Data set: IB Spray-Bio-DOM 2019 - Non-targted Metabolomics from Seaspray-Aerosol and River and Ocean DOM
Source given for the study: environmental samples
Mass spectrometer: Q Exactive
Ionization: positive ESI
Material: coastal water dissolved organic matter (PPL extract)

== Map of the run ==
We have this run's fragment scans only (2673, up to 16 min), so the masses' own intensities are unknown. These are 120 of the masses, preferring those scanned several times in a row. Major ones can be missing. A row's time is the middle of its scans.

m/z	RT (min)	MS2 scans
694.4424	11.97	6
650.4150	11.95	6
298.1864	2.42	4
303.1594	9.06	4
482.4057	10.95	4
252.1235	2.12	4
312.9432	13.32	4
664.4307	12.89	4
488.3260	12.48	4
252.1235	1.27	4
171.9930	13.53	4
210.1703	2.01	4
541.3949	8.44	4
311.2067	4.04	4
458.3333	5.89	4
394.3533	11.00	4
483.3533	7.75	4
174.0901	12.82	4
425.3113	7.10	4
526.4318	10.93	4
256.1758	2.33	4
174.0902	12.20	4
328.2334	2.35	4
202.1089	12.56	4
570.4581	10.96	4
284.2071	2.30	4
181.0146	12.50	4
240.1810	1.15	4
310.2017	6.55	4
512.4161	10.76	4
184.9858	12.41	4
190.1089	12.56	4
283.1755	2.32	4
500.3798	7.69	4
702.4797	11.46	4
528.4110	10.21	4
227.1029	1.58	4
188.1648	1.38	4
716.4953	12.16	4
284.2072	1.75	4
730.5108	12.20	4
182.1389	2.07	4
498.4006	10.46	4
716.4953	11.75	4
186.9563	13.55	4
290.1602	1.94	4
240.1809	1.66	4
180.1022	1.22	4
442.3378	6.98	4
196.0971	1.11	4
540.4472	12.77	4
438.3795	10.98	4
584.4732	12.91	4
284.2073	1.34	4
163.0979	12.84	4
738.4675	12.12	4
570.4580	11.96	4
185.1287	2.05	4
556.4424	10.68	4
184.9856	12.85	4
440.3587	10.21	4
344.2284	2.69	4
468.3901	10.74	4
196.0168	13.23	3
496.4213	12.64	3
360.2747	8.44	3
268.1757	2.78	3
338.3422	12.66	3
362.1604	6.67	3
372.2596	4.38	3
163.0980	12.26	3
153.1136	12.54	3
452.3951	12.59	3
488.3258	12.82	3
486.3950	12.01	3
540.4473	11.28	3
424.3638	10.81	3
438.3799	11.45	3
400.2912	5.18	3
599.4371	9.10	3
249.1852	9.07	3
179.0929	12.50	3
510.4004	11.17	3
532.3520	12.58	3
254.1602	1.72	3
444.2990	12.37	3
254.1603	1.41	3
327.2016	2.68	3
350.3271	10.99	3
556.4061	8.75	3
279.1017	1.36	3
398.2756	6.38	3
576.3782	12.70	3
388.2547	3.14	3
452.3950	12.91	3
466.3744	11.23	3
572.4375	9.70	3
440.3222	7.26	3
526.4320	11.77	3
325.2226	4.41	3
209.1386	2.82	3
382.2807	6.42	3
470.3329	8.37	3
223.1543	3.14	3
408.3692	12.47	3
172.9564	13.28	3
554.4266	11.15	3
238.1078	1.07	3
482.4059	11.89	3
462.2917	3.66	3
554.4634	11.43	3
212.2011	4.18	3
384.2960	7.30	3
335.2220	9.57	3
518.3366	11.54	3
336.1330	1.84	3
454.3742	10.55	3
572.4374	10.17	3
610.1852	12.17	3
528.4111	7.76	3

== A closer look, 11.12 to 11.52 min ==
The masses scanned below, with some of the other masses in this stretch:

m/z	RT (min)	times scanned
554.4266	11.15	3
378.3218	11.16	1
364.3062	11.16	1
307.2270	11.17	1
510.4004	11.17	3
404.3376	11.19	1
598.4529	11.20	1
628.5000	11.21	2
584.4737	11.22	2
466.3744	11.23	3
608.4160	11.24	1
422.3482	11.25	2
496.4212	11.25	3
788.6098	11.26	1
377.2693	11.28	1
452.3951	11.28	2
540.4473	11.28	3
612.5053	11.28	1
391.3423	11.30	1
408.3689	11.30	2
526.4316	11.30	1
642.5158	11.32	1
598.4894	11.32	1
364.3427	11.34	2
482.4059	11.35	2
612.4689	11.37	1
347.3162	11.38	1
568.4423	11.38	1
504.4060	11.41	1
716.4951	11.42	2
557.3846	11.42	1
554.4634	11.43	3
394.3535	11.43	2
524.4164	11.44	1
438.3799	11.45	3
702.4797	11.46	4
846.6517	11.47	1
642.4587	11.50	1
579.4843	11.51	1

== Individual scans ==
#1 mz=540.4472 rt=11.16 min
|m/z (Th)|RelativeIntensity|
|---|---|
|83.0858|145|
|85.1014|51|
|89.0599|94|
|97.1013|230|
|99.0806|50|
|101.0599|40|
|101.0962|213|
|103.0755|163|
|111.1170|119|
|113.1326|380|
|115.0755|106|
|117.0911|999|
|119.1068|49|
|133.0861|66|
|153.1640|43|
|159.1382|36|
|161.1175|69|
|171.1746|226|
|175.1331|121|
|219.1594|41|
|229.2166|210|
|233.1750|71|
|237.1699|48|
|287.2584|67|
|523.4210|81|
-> Ion C28H62NO8+, likely [M+NH4]+ of C28H58O8; structure open. Confidence 0.94.
Peak assignments: 83.0858 = C6H11+ | 85.1014 = C6H13+ | 97.1013 = C7H13+ | 99.0806 = C6H11O+ | 101.0599 = C5H9O2+ | 101.0962 = C6H13O+ | 103.0755 = C5H11O2+ | 111.1170 = C8H15+ | 113.1326 = C8H17+ | 115.0755 = C6H11O2+ | 117.0911 = C6H13O2+ | 119.1068 = C6H15O2+ | 153.1640 = C11H21+ | 161.1175 = C8H17O3+ | 171.1746 = C11H23O+ | 175.1331 = C9H19O3+ | 219.1594 = C11H23O4+ | 229.2166 = C14H29O2+ | 233.1750 = C12H25O4+ | 237.1699 = C11H25O5+ | 287.2584 = C17H35O3+ | 523.4210 = C28H59O8+

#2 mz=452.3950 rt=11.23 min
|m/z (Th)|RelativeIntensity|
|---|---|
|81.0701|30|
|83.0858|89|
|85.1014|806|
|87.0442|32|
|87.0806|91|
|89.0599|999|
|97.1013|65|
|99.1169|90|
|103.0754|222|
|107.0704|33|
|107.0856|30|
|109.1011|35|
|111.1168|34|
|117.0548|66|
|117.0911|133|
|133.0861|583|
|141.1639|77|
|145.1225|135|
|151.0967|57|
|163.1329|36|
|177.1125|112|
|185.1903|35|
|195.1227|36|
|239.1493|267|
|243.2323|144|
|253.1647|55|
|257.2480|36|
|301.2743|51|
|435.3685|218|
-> Tentatively CCCCCCCCCCCCCCOCCOCCOCCOCCOCCO or a related isomer (C24H50O6, [M+NH4]+). Confidence 0.67.
Peak assignments: 83.0858 = C6H11+ | 85.1014 = C6H13+ | 87.0806 = C5H11O+ | 97.1013 = C7H13+ | 99.1169 = C7H15+ | 103.0754 = C5H11O2+ | 117.0548 = C5H9O3+ | 117.0911 = C6H13O2+ | 141.1639 = C10H21+ | 145.1225 = C8H17O2+ | 151.0967 = C6H15O4+ | 239.1493 = C10H23O6+ | 243.2323 = C15H31O2+ | 253.1647 = C11H25O6+ | 435.3685 = C24H51O6+

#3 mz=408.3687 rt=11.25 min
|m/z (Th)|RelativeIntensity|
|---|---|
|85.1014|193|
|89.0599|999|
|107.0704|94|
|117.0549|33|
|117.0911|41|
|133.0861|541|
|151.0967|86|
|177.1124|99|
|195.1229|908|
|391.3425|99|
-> Ion C22H50NO5+, likely [M+NH4]+ of C22H46O5; structure open. Confidence 0.96.
Candidates for C22H46O5 [M+NH4]+, with the chance of each: 2-[2-[2-(2-tetradecoxyethoxy)ethoxy]ethoxy]ethanol, CCCCCCCCCCCCCCOCCOCCOCCOCCO, p=0.56 | not listed, p=0.44
Peak assignments: 85.1014 = C6H13+ | 107.0704 = C4H11O3+ | 117.0911 = C6H13O2+ | 151.0967 = C6H15O4+ | 195.1229 = C8H19O5+ | 391.3425 = C22H47O5+

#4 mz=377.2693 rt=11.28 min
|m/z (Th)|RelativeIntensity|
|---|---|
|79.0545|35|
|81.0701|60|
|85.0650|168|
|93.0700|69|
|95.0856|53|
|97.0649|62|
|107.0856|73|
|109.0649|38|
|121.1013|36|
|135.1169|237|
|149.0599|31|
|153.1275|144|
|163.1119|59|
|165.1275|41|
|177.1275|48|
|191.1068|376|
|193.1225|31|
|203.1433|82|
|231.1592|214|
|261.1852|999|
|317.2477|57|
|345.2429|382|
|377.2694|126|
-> Ion formula C23H37O4+; adduct and structure open. Confidence 0.99.
Peak assignments: 81.0701 = C6H9+ | 85.0650 = C5H9O+ | 93.0700 = C7H9+ | 95.0856 = C7H11+ | 97.0649 = C6H9O+ | 107.0856 = C8H11+ | 135.1169 = C10H15+ | 153.1275 = C10H17O+ | 163.1119 = C11H15O+ | 165.1275 = C11H17O+ | 177.1275 = C12H17O+ | 191.1068 = C12H15O2+ | 203.1433 = C14H19O+ | 231.1592 = C12H23O4+ | 261.1852 = C17H25O2+ | 317.2477 = C21H33O2+ | 345.2429 = C22H33O3+ | 377.2694 = precursor

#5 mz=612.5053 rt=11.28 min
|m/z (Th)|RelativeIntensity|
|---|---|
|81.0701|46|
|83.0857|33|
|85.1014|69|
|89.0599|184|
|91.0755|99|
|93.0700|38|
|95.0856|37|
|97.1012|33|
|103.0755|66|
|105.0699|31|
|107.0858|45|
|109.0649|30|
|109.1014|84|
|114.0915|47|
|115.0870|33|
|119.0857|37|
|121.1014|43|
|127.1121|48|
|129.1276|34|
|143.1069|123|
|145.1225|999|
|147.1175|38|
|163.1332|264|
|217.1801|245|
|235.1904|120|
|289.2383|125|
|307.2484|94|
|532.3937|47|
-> Ion C32H70NO9+, likely [M+NH4]+ of C32H66O9; structure open. Confidence 0.78.
Candidates for C32H66O9 [M+NH4]+, with the chance of each: CCC(O)COC(CC)COC(CC)COC(CC)COC(CC)COC(CC)COC(CC)COC(CC)CO, p=0.14 | OCCCCOCCCCOCCCCOCCCCOCCCCOCCCCOCCCCOCCCCO, p=0.13 | not listed, p=0.73
Peak assignments: 81.0701 = C6H9+ | 85.1014 = C6H13+ | 91.0755 = C4H11O2+ | 103.0755 = C5H11O2+ | 107.0858 = C8H11+ | 109.1014 = C8H13+ | 121.1014 = C9H13+ | 127.1121 = C8H15O+ | 143.1069 = C8H15O2+ | 145.1225 = C8H17O2+ | 163.1332 = C8H19O3+ | 217.1801 = C12H25O3+ | 235.1904 = C12H27O4+ | 289.2383 = C16H33O4+ | 307.2484 = C16H35O5+

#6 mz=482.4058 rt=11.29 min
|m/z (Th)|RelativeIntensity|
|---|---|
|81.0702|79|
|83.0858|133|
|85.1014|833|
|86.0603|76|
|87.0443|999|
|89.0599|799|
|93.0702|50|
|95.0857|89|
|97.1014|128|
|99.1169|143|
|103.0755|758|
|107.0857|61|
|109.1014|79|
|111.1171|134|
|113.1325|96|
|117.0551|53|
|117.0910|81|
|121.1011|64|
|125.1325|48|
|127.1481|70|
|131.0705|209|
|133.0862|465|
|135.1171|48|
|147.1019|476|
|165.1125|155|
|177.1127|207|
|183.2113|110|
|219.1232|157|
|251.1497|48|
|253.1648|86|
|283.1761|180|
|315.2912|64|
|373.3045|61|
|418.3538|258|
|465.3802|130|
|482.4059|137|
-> Ion formula C25H56NO7+; adduct and structure open. Confidence 0.98. Class: Organooxygen compounds.
Peak assignments: 81.0702 = C6H9+ | 83.0858 = C6H11+ | 85.1014 = C6H13+ | 87.0443 = C4H7O2+ | 93.0702 = C7H9+ | 95.0857 = C7H11+ | 97.1014 = C7H13+ | 99.1169 = C7H15+ | 103.0755 = C5H11O2+ | 107.0857 = C8H11+ | 109.1014 = C8H13+ | 111.1171 = C8H15+ | 113.1325 = C8H17+ | 117.0551 = C5H9O3+ | 117.0910 = C6H13O2+ | 121.1011 = C9H13+ | 125.1325 = C9H17+ | 127.1481 = C9H19+ | 131.0705 = C6H11O3+ | 135.1171 = C10H15+ | 147.1019 = C7H15O3+ | 165.1125 = C7H17O4+ | 183.2113 = C13H27+ | 219.1232 = C10H19O5+ | 251.1497 = C11H23O6+ | 253.1648 = C11H25O6+ | 283.1761 = C12H27O7+ | 418.3538 = C23H48NO5+ | 465.3802 = C25H53O7+ | 482.4059 = precursor

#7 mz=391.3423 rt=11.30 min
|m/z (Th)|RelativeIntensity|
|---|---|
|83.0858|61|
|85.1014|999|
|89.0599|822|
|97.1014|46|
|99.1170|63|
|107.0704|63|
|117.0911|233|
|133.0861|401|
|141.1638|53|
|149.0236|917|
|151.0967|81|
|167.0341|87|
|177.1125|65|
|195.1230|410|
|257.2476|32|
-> Appears at about the same time as scan 3, and the two masses fit one molecule, C22H46O5, as [M+NH4]+ there and [M+H]+ here. That would make the ion C22H47O5+.
Peak assignments: 83.0858 = C6H11+ | 85.1014 = C6H13+ | 97.1014 = C7H13+ | 99.1170 = C7H15+ | 107.0704 = C4H11O3+ | 117.0911 = C6H13O2+ | 141.1638 = C10H21+ | 151.0967 = C6H15O4+ | 195.1230 = C8H19O5+

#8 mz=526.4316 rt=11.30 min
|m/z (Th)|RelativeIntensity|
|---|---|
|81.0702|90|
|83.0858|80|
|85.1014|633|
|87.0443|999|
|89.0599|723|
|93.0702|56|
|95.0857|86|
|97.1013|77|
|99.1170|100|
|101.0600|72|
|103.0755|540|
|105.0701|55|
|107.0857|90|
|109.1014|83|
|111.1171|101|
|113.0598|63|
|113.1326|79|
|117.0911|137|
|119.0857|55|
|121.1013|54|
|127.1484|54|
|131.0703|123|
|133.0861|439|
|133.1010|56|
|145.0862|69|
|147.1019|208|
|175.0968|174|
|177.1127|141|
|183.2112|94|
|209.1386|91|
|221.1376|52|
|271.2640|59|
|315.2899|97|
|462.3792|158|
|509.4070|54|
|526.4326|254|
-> Ion formula probably C27H60NO8+. Confidence 0.67.
Candidates for C27H56O8 [M+NH4]+, with the chance of each: CCCCCCCCCCCCCOCCOCCOCCOCCOCCOCCOCCO, p=0.25 | not listed, p=0.75
Peak assignments: 81.0702 = C6H9+ | 83.0858 = C6H11+ | 85.1014 = C6H13+ | 87.0443 = C4H7O2+ | 93.0702 = C7H9+ | 95.0857 = C7H11+ | 97.1013 = C7H13+ | 99.1170 = C7H15+ | 101.0600 = C5H9O2+ | 103.0755 = C5H11O2+ | 105.0701 = C8H9+ | 107.0857 = C8H11+ | 109.1014 = C8H13+ | 111.1171 = C8H15+ | 113.0598 = C6H9O2+ | 113.1326 = C8H17+ | 117.0911 = C6H13O2+ | 119.0857 = C9H11+ | 121.1013 = C9H13+ | 127.1484 = C9H19+ | 131.0703 = C6H11O3+ | 133.1010 = C10H13+ | 145.0862 = C7H13O3+ | 147.1019 = C7H15O3+ | 175.0968 = C8H15O4+ | 183.2112 = C13H27+ | 209.1386 = C9H21O5+ | 271.2640 = C17H35O2+ | 462.3792 = C25H52NO6+ | 509.4070 = C27H57O8+ | 526.4326 = precursor

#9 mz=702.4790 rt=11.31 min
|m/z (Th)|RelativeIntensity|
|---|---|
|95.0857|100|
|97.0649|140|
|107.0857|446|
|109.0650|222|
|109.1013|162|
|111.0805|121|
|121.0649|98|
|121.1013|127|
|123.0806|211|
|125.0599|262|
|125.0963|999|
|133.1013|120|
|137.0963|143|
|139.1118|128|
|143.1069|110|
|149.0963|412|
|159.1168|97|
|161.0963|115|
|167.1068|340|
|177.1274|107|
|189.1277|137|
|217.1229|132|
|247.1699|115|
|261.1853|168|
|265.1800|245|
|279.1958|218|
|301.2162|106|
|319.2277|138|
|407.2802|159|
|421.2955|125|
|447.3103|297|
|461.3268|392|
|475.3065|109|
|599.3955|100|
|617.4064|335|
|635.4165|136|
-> Tentatively CCC1(C2OC(C3OC(O)(CO)C(C)CC3C)CC2C)CCC(C2(C)CCC3(CC(OC)C(C)C(C(C)C(OC)C(C)C(=O)O)O3)O2)O1 or a related isomer (C37H64O11, [M+NH4]+). Confidence 0.52.
Peak assignments: 95.0857 = C7H11+ | 97.0649 = C6H9O+ | 107.0857 = C8H11+ | 109.0650 = C7H9O+ | 109.1013 = C8H13+ | 111.0805 = C7H11O+ | 121.0649 = C8H9O+ | 121.1013 = C9H13+ | 123.0806 = C8H11O+ | 125.0599 = C7H9O2+ | 125.0963 = C8H13O+ | 133.1013 = C10H13+ | 137.0963 = C9H13O+ | 139.1118 = C9H15O+ | 143.1069 = C8H15O2+ | 149.0963 = C10H13O+ | 159.1168 = C12H15+ | 161.0963 = C11H13O+ | 167.1068 = C10H15O2+ | 177.1274 = C12H17O+ | 189.1277 = C13H17O+ | 217.1229 = C14H17O2+ | 247.1699 = C16H23O2+ | 261.1853 = C17H25O2+ | 265.1800 = C16H25O3+ | 279.1958 = C17H27O3+ | 301.2162 = C20H29O2+ | 319.2277 = C20H31O3+ | 407.2802 = C24H39O5+ | 421.2955 = C25H41O5+ | 599.3955 = C36H55O7+ | 617.4064 = C36H57O8+ | 635.4165 = C36H59O9+

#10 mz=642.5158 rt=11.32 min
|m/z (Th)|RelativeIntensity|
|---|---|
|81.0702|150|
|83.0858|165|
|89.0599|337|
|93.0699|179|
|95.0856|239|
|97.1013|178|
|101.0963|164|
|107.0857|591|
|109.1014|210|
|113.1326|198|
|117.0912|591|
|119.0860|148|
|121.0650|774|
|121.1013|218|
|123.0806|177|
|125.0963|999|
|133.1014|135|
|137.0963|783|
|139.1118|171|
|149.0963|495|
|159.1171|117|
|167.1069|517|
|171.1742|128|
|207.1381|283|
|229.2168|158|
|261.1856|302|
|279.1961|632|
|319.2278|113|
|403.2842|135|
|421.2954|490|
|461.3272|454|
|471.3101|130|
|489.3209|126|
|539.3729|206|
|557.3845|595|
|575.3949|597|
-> Ion formula probably C33H72NO10+. Confidence 0.71.
Candidates for C33H68O10 [M+NH4]+, with the chance of each: CCCCCCCCCCCCCCCOCCOCCOCCOCCOCCOCCOCCOCCOCCO, p=0.26 | CCCCCCCCCCCCCOCC(C)OCC(C)OCCOCCOCCOCCOCCOCCOCCO, p=0.03 | not listed, p=0.71
Peak assignments: 81.0702 = C6H9+ | 83.0858 = C6H11+ | 89.0599 = C4H9O2+ | 93.0699 = C7H9+ | 95.0856 = C7H11+ | 97.1013 = C7H13+ | 101.0963 = C6H13O+ | 107.0857 = C8H11+ | 109.1014 = C8H13+ | 113.1326 = C8H17+ | 117.0912 = C6H13O2+ | 119.0860 = C9H11+ | 121.0650 = C8H9O+ | 121.1013 = C9H13+ | 123.0806 = C8H11O+ | 125.0963 = C8H13O+ | 133.1014 = C10H13+ | 137.0963 = C9H13O+ | 139.1118 = C9H15O+ | 149.0963 = C10H13O+ | 159.1171 = C12H15+ | 167.1069 = C10H15O2+ | 171.1742 = C11H23O+ | 207.1381 = C13H19O2+ | 229.2168 = C14H29O2+ | 261.1856 = C17H25O2+ | 279.1961 = C17H27O3+ | 319.2278 = C20H31O3+

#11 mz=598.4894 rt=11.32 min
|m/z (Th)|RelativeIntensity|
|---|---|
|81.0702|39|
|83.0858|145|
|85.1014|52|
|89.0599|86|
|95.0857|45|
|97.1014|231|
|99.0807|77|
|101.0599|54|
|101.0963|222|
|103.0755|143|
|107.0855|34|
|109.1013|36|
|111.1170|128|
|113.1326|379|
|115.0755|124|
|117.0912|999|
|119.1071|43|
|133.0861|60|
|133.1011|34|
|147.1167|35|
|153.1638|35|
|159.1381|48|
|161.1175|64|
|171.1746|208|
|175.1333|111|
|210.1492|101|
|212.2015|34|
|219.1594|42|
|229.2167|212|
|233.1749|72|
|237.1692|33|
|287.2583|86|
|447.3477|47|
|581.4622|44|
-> Ion C31H68NO9+, likely [M+NH4]+ of C31H64O9; structure open. Confidence 0.94.
Peak assignments: 83.0858 = C6H11+ | 85.1014 = C6H13+ | 95.0857 = C7H11+ | 97.1014 = C7H13+ | 99.0807 = C6H11O+ | 101.0599 = C5H9O2+ | 101.0963 = C6H13O+ | 103.0755 = C5H11O2+ | 111.1170 = C8H15+ | 113.1326 = C8H17+ | 115.0755 = C6H11O2+ | 117.0912 = C6H13O2+ | 119.1071 = C6H15O2+ | 159.1381 = C9H19O2+ | 161.1175 = C8H17O3+ | 171.1746 = C11H23O+ | 175.1333 = C9H19O3+ | 210.1492 = C12H20NO2+ | 219.1594 = C11H23O4+ | 229.2167 = C14H29O2+ | 233.1749 = C12H25O4+ | 287.2583 = C17H35O3+ | 581.4622 = C31H65O9+

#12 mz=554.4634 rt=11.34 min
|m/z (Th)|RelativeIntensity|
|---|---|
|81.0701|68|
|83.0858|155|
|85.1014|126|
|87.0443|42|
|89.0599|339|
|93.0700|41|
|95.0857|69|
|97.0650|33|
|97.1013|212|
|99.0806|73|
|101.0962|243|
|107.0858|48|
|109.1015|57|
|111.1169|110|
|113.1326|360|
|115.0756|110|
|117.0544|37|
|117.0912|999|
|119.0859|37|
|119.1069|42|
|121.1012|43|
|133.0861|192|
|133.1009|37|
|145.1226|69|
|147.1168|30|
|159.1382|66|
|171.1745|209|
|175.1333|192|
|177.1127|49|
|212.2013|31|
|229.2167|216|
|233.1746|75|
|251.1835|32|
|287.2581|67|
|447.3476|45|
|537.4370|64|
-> Ion C29H64NO8+, likely [M+NH4]+ of C29H60O8; structure open. Confidence 0.97. Class: Organooxygen compounds.
Candidates for C29H60O8 [M+NH4]+, with the chance of each: CCCCCCCCOCC(C)OCC(C)OCC(C)OCC(C)OCC(C)OCC(C)OCC(C)O (in silico), p=0.14 | not listed, p=0.86
Peak assignments: 81.0701 = C6H9+ | 83.0858 = C6H11+ | 85.1014 = C6H13+ | 87.0443 = C4H7O2+ | 93.0700 = C7H9+ | 95.0857 = C7H11+ | 97.1013 = C7H13+ | 99.0806 = C6H11O+ | 101.0962 = C6H13O+ | 107.0858 = C8H11+ | 109.1015 = C8H13+ | 111.1169 = C8H15+ | 113.1326 = C8H17+ | 115.0756 = C6H11O2+ | 117.0912 = C6H13O2+ | 119.1069 = C6H15O2+ | 121.1012 = C9H13+ | 145.1226 = C8H17O2+ | 159.1382 = C9H19O2+ | 171.1745 = C11H23O+ | 175.1333 = C9H19O3+ | 229.2167 = C14H29O2+ | 233.1746 = C12H25O4+ | 287.2581 = C17H35O3+ | 537.4370 = C29H61O8+

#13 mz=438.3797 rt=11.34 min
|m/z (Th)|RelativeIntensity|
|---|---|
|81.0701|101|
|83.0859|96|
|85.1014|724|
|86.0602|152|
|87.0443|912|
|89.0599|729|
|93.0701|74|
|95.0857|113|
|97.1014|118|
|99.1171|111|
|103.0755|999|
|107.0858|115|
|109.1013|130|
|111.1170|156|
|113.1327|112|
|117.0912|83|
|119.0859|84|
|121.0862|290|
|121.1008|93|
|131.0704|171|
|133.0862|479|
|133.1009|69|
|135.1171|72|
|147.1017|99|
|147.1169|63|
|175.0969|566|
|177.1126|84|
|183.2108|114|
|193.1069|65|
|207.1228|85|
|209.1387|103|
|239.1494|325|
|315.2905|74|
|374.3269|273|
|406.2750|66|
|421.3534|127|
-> Ion formula C23H52NO6+; adduct and structure open. Confidence 0.97.
Peak assignments: 81.0701 = C6H9+ | 83.0859 = C6H11+ | 85.1014 = C6H13+ | 87.0443 = C4H7O2+ | 93.0701 = C7H9+ | 95.0857 = C7H11+ | 97.1014 = C7H13+ | 99.1171 = C7H15+ | 103.0755 = C5H11O2+ | 107.0858 = C8H11+ | 109.1013 = C8H13+ | 111.1170 = C8H15+ | 113.1327 = C8H17+ | 117.0912 = C6H13O2+ | 119.0859 = C9H11+ | 121.0862 = C5H13O3+ | 121.1008 = C9H13+ | 131.0704 = C6H11O3+ | 133.1009 = C10H13+ | 135.1171 = C10H15+ | 147.1017 = C7H15O3+ | 147.1169 = C11H15+ | 175.0969 = C8H15O4+ | 183.2108 = C13H27+ | 193.1069 = C8H17O5+ | 207.1228 = C9H19O5+ | 209.1387 = C9H21O5+ | 239.1494 = C10H23O6+ | 374.3269 = C21H44NO4+ | 421.3534 = C23H49O6+

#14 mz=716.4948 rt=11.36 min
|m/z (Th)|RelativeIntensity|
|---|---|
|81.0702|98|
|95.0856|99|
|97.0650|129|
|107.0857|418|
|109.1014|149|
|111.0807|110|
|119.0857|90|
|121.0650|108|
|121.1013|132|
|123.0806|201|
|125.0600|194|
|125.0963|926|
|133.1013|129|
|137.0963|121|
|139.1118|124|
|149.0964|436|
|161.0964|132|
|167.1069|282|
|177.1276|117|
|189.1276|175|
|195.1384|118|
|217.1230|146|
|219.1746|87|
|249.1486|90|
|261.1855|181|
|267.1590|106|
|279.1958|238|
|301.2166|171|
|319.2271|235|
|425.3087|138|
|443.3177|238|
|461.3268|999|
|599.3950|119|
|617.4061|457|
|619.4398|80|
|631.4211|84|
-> Ion formula C38H70NO11+; adduct and structure open. Confidence 0.99.
Peak assignments: 81.0702 = C6H9+ | 95.0856 = C7H11+ | 97.0650 = C6H9O+ | 107.0857 = C8H11+ | 109.1014 = C8H13+ | 111.0807 = C7H11O+ | 119.0857 = C9H11+ | 121.0650 = C8H9O+ | 121.1013 = C9H13+ | 123.0806 = C8H11O+ | 125.0600 = C7H9O2+ | 125.0963 = C8H13O+ | 133.1013 = C10H13+ | 137.0963 = C9H13O+ | 139.1118 = C9H15O+ | 149.0964 = C10H13O+ | 161.0964 = C11H13O+ | 167.1069 = C10H15O2+ | 177.1276 = C12H17O+ | 189.1276 = C13H17O+ | 195.1384 = C12H19O2+ | 217.1230 = C14H17O2+ | 219.1746 = C15H23O+ | 249.1486 = C15H21O3+ | 261.1855 = C17H25O2+ | 267.1590 = C15H23O4+ | 279.1958 = C17H27O3+ | 301.2166 = C20H29O2+ | 319.2271 = C20H31O3+ | 599.3950 = C36H55O7+ | 617.4061 = C36H57O8+ | 631.4211 = C37H59O8+

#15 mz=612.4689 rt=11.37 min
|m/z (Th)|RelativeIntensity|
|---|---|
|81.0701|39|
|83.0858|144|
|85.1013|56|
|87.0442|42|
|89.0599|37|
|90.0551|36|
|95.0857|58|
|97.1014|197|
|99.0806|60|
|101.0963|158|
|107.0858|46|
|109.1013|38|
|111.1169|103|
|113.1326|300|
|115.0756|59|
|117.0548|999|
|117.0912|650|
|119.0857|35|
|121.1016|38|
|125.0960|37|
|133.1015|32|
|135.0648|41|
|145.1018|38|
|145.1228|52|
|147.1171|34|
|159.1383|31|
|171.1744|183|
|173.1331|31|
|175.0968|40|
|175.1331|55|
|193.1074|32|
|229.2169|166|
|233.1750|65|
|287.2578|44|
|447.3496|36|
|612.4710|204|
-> Ion C31H66NO10+, likely [M+NH4]+ of C31H62O10; structure open. Confidence 0.92.
Peak assignments: 83.0858 = C6H11+ | 85.1013 = C6H13+ | 87.0442 = C4H7O2+ | 95.0857 = C7H11+ | 97.1014 = C7H13+ | 99.0806 = C6H11O+ | 101.0963 = C6H13O+ | 107.0858 = C8H11+ | 111.1169 = C8H15+ | 113.1326 = C8H17+ | 115.0756 = C6H11O2+ | 117.0548 = C5H9O3+ | 117.0912 = C6H13O2+ | 135.0648 = C5H11O4+ | 145.1228 = C8H17O2+ | 171.1744 = C11H23O+ | 175.1331 = C9H19O3+ | 229.2169 = C14H29O2+ | 233.1750 = C12H25O4+ | 287.2578 = C17H35O3+ | 612.4710 = precursor

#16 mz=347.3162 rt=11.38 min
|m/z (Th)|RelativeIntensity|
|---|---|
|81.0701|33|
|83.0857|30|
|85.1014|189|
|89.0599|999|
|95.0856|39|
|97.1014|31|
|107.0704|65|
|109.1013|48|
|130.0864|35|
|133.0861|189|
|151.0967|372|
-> Likely 2-[2-(2-tetradecoxyethoxy)ethoxy]ethanol, CCCCCCCCCCCCCCOCCOCCOCCO or a close isomer (C20H42O4, [M+H]+). Confidence 0.71.
Peak assignments: 85.1014 = C6H13+ | 107.0704 = C4H11O3+ | 109.1013 = C8H13+ | 151.0967 = C6H15O4+

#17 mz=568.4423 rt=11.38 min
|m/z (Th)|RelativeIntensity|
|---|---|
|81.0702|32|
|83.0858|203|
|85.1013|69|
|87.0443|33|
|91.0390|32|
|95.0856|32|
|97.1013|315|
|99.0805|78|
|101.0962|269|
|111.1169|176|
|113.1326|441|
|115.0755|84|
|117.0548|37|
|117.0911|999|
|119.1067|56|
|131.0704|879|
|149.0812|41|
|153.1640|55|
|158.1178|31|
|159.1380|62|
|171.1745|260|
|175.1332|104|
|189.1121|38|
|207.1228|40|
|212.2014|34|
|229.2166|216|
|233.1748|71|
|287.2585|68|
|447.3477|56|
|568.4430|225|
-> Tentatively CCCCCCCCCCCCCCCOCCOCCOCCOCCOCCOCCOCC(=O)O or a related isomer (C29H58O9, [M+NH4]+). A better scan would help confirm this. Confidence 0.63.
Peak assignments: 83.0858 = C6H11+ | 85.1013 = C6H13+ | 97.1013 = C7H13+ | 99.0805 = C6H11O+ | 101.0962 = C6H13O+ | 111.1169 = C8H15+ | 113.1326 = C8H17+ | 115.0755 = C6H11O2+ | 117.0911 = C6H13O2+ | 119.1067 = C6H15O2+ | 131.0704 = C6H11O3+ | 149.0812 = C6H13O4+ | 153.1640 = C11H21+ | 159.1380 = C9H19O2+ | 171.1745 = C11H23O+ | 175.1332 = C9H19O3+ | 229.2166 = C14H29O2+ | 233.1748 = C12H25O4+ | 287.2585 = C17H35O3+ | 568.4430 = precursor

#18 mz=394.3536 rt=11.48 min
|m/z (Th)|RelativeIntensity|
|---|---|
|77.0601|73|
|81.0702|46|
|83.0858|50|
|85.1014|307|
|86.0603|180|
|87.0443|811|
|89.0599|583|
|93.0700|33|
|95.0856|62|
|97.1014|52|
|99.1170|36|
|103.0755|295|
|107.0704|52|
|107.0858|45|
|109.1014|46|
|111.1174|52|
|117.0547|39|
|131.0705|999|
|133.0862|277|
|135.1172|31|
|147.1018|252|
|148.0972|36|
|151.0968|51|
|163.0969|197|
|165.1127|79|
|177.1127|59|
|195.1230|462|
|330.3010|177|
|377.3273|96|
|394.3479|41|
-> Ion C21H48NO5+, likely [M+NH4]+ of C21H44O5; structure open. Confidence 0.93.
Peak assignments: 77.0601 = C3H9O2+ | 81.0702 = C6H9+ | 83.0858 = C6H11+ | 85.1014 = C6H13+ | 87.0443 = C4H7O2+ | 95.0856 = C7H11+ | 97.1014 = C7H13+ | 103.0755 = C5H11O2+ | 107.0704 = C4H11O3+ | 107.0858 = C8H11+ | 109.1014 = C8H13+ | 111.1174 = C8H15+ | 131.0705 = C6H11O3+ | 147.1018 = C7H15O3+ | 151.0968 = C6H15O4+ | 163.0969 = C7H15O4+ | 165.1127 = C7H17O4+ | 195.1230 = C8H19O5+ | 330.3010 = C19H40NO3+ | 377.3273 = C21H45O5+

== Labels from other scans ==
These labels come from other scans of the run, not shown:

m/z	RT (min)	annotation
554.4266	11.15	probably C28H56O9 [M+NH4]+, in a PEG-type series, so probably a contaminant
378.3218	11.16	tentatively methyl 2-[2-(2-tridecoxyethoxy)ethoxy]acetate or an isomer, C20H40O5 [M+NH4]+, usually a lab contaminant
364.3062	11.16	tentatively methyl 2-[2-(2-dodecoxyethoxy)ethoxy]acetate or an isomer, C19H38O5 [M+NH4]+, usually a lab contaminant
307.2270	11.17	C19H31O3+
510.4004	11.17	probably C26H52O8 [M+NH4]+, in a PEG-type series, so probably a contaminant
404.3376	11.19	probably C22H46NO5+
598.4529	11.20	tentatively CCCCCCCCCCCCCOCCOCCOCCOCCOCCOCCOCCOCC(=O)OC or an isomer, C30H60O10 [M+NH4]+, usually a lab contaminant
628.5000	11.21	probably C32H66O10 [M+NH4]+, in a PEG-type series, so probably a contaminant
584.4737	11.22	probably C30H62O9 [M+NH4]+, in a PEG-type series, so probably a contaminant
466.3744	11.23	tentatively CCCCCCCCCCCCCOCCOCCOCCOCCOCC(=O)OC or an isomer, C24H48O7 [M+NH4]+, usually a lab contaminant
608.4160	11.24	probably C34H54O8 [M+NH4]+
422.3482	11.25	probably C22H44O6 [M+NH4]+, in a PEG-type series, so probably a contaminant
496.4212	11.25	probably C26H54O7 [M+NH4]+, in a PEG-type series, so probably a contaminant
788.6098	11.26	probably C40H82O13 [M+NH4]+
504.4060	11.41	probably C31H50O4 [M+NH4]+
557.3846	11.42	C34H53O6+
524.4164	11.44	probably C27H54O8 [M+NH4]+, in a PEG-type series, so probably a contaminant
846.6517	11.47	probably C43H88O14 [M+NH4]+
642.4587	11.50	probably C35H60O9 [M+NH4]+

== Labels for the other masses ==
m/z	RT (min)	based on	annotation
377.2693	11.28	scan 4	C23H37O4+
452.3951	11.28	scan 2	tentatively CCCCCCCCCCCCCCOCCOCCOCCOCCOCCO or an isomer, C24H50O6 [M+NH4]+, usually a lab contaminant
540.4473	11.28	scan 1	probably C28H58O8 [M+NH4]+, in a PEG-type series, so probably a contaminant
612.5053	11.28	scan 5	probably C32H66O9 [M+NH4]+
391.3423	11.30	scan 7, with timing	probably [M+H]+ of the molecule that gives 408.3689 (C22H46O5), in a PEG-type series, so probably a contaminant
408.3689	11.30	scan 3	probably C22H46O5 [M+NH4]+, in a PEG-type series, so probably a contaminant
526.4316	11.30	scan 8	tentatively C27H60NO8+, in a PEG-type series, so probably a contaminant
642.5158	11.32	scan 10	tentatively C33H72NO10+, in a PEG-type series, so probably a contaminant
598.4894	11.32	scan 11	probably C31H64O9 [M+NH4]+, in a PEG-type series, so probably a contaminant
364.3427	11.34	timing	probably [M+NH4]+ of the molecule that gives 347.3162 (likely 2-[2-(2-tetradecoxyethoxy)ethoxy]ethanol or an isomer), usually a lab contaminant
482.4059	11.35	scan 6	C25H56NO7+, in a PEG-type series, so probably a contaminant
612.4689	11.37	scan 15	probably C31H62O10 [M+NH4]+, in a PEG-type series, so probably a contaminant
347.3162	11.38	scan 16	likely 2-[2-(2-tetradecoxyethoxy)ethoxy]ethanol or an isomer, C20H42O4 [M+H]+, usually a lab contaminant
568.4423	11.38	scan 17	tentatively CCCCCCCCCCCCCCCOCCOCCOCCOCCOCCOCCOCC(=O)O or an isomer, C29H58O9 [M+NH4]+, usually a lab contaminant
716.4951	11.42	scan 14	C38H70NO11+
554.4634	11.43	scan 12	probably C29H60O8 [M+NH4]+, in a PEG-type series, so probably a contaminant
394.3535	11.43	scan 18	probably C21H44O5 [M+NH4]+, in a PEG-type series, so probably a contaminant
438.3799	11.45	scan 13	C23H52NO6+, in a PEG-type series, so probably a contaminant
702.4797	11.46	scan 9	tentatively CCC1(C2OC(C3OC(O)(CO)C(C)CC3C)CC2C)CCC(C2(C)CCC3(CC(OC)C(C)C(C(C)C(OC)C(C)C(=O)O)O3)O2)O1 or an isomer, C37H64O11 [M+NH4]+
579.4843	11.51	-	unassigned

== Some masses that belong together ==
- At 11.30 min, 2 masses probably come from one molecule, C22H46O5, in a PEG-type series, so probably a contaminant: 408.3689 [M+NH4]+ and 391.3423 [M+H]+.
- At 11.38 min, 2 masses probably come from one molecule, likely 2-[2-(2-tetradecoxyethoxy)ethoxy]ethanol or an isomer (C20H42O4), usually a lab contaminant: 347.3162 [M+H]+ and 364.3427 [M+NH4]+.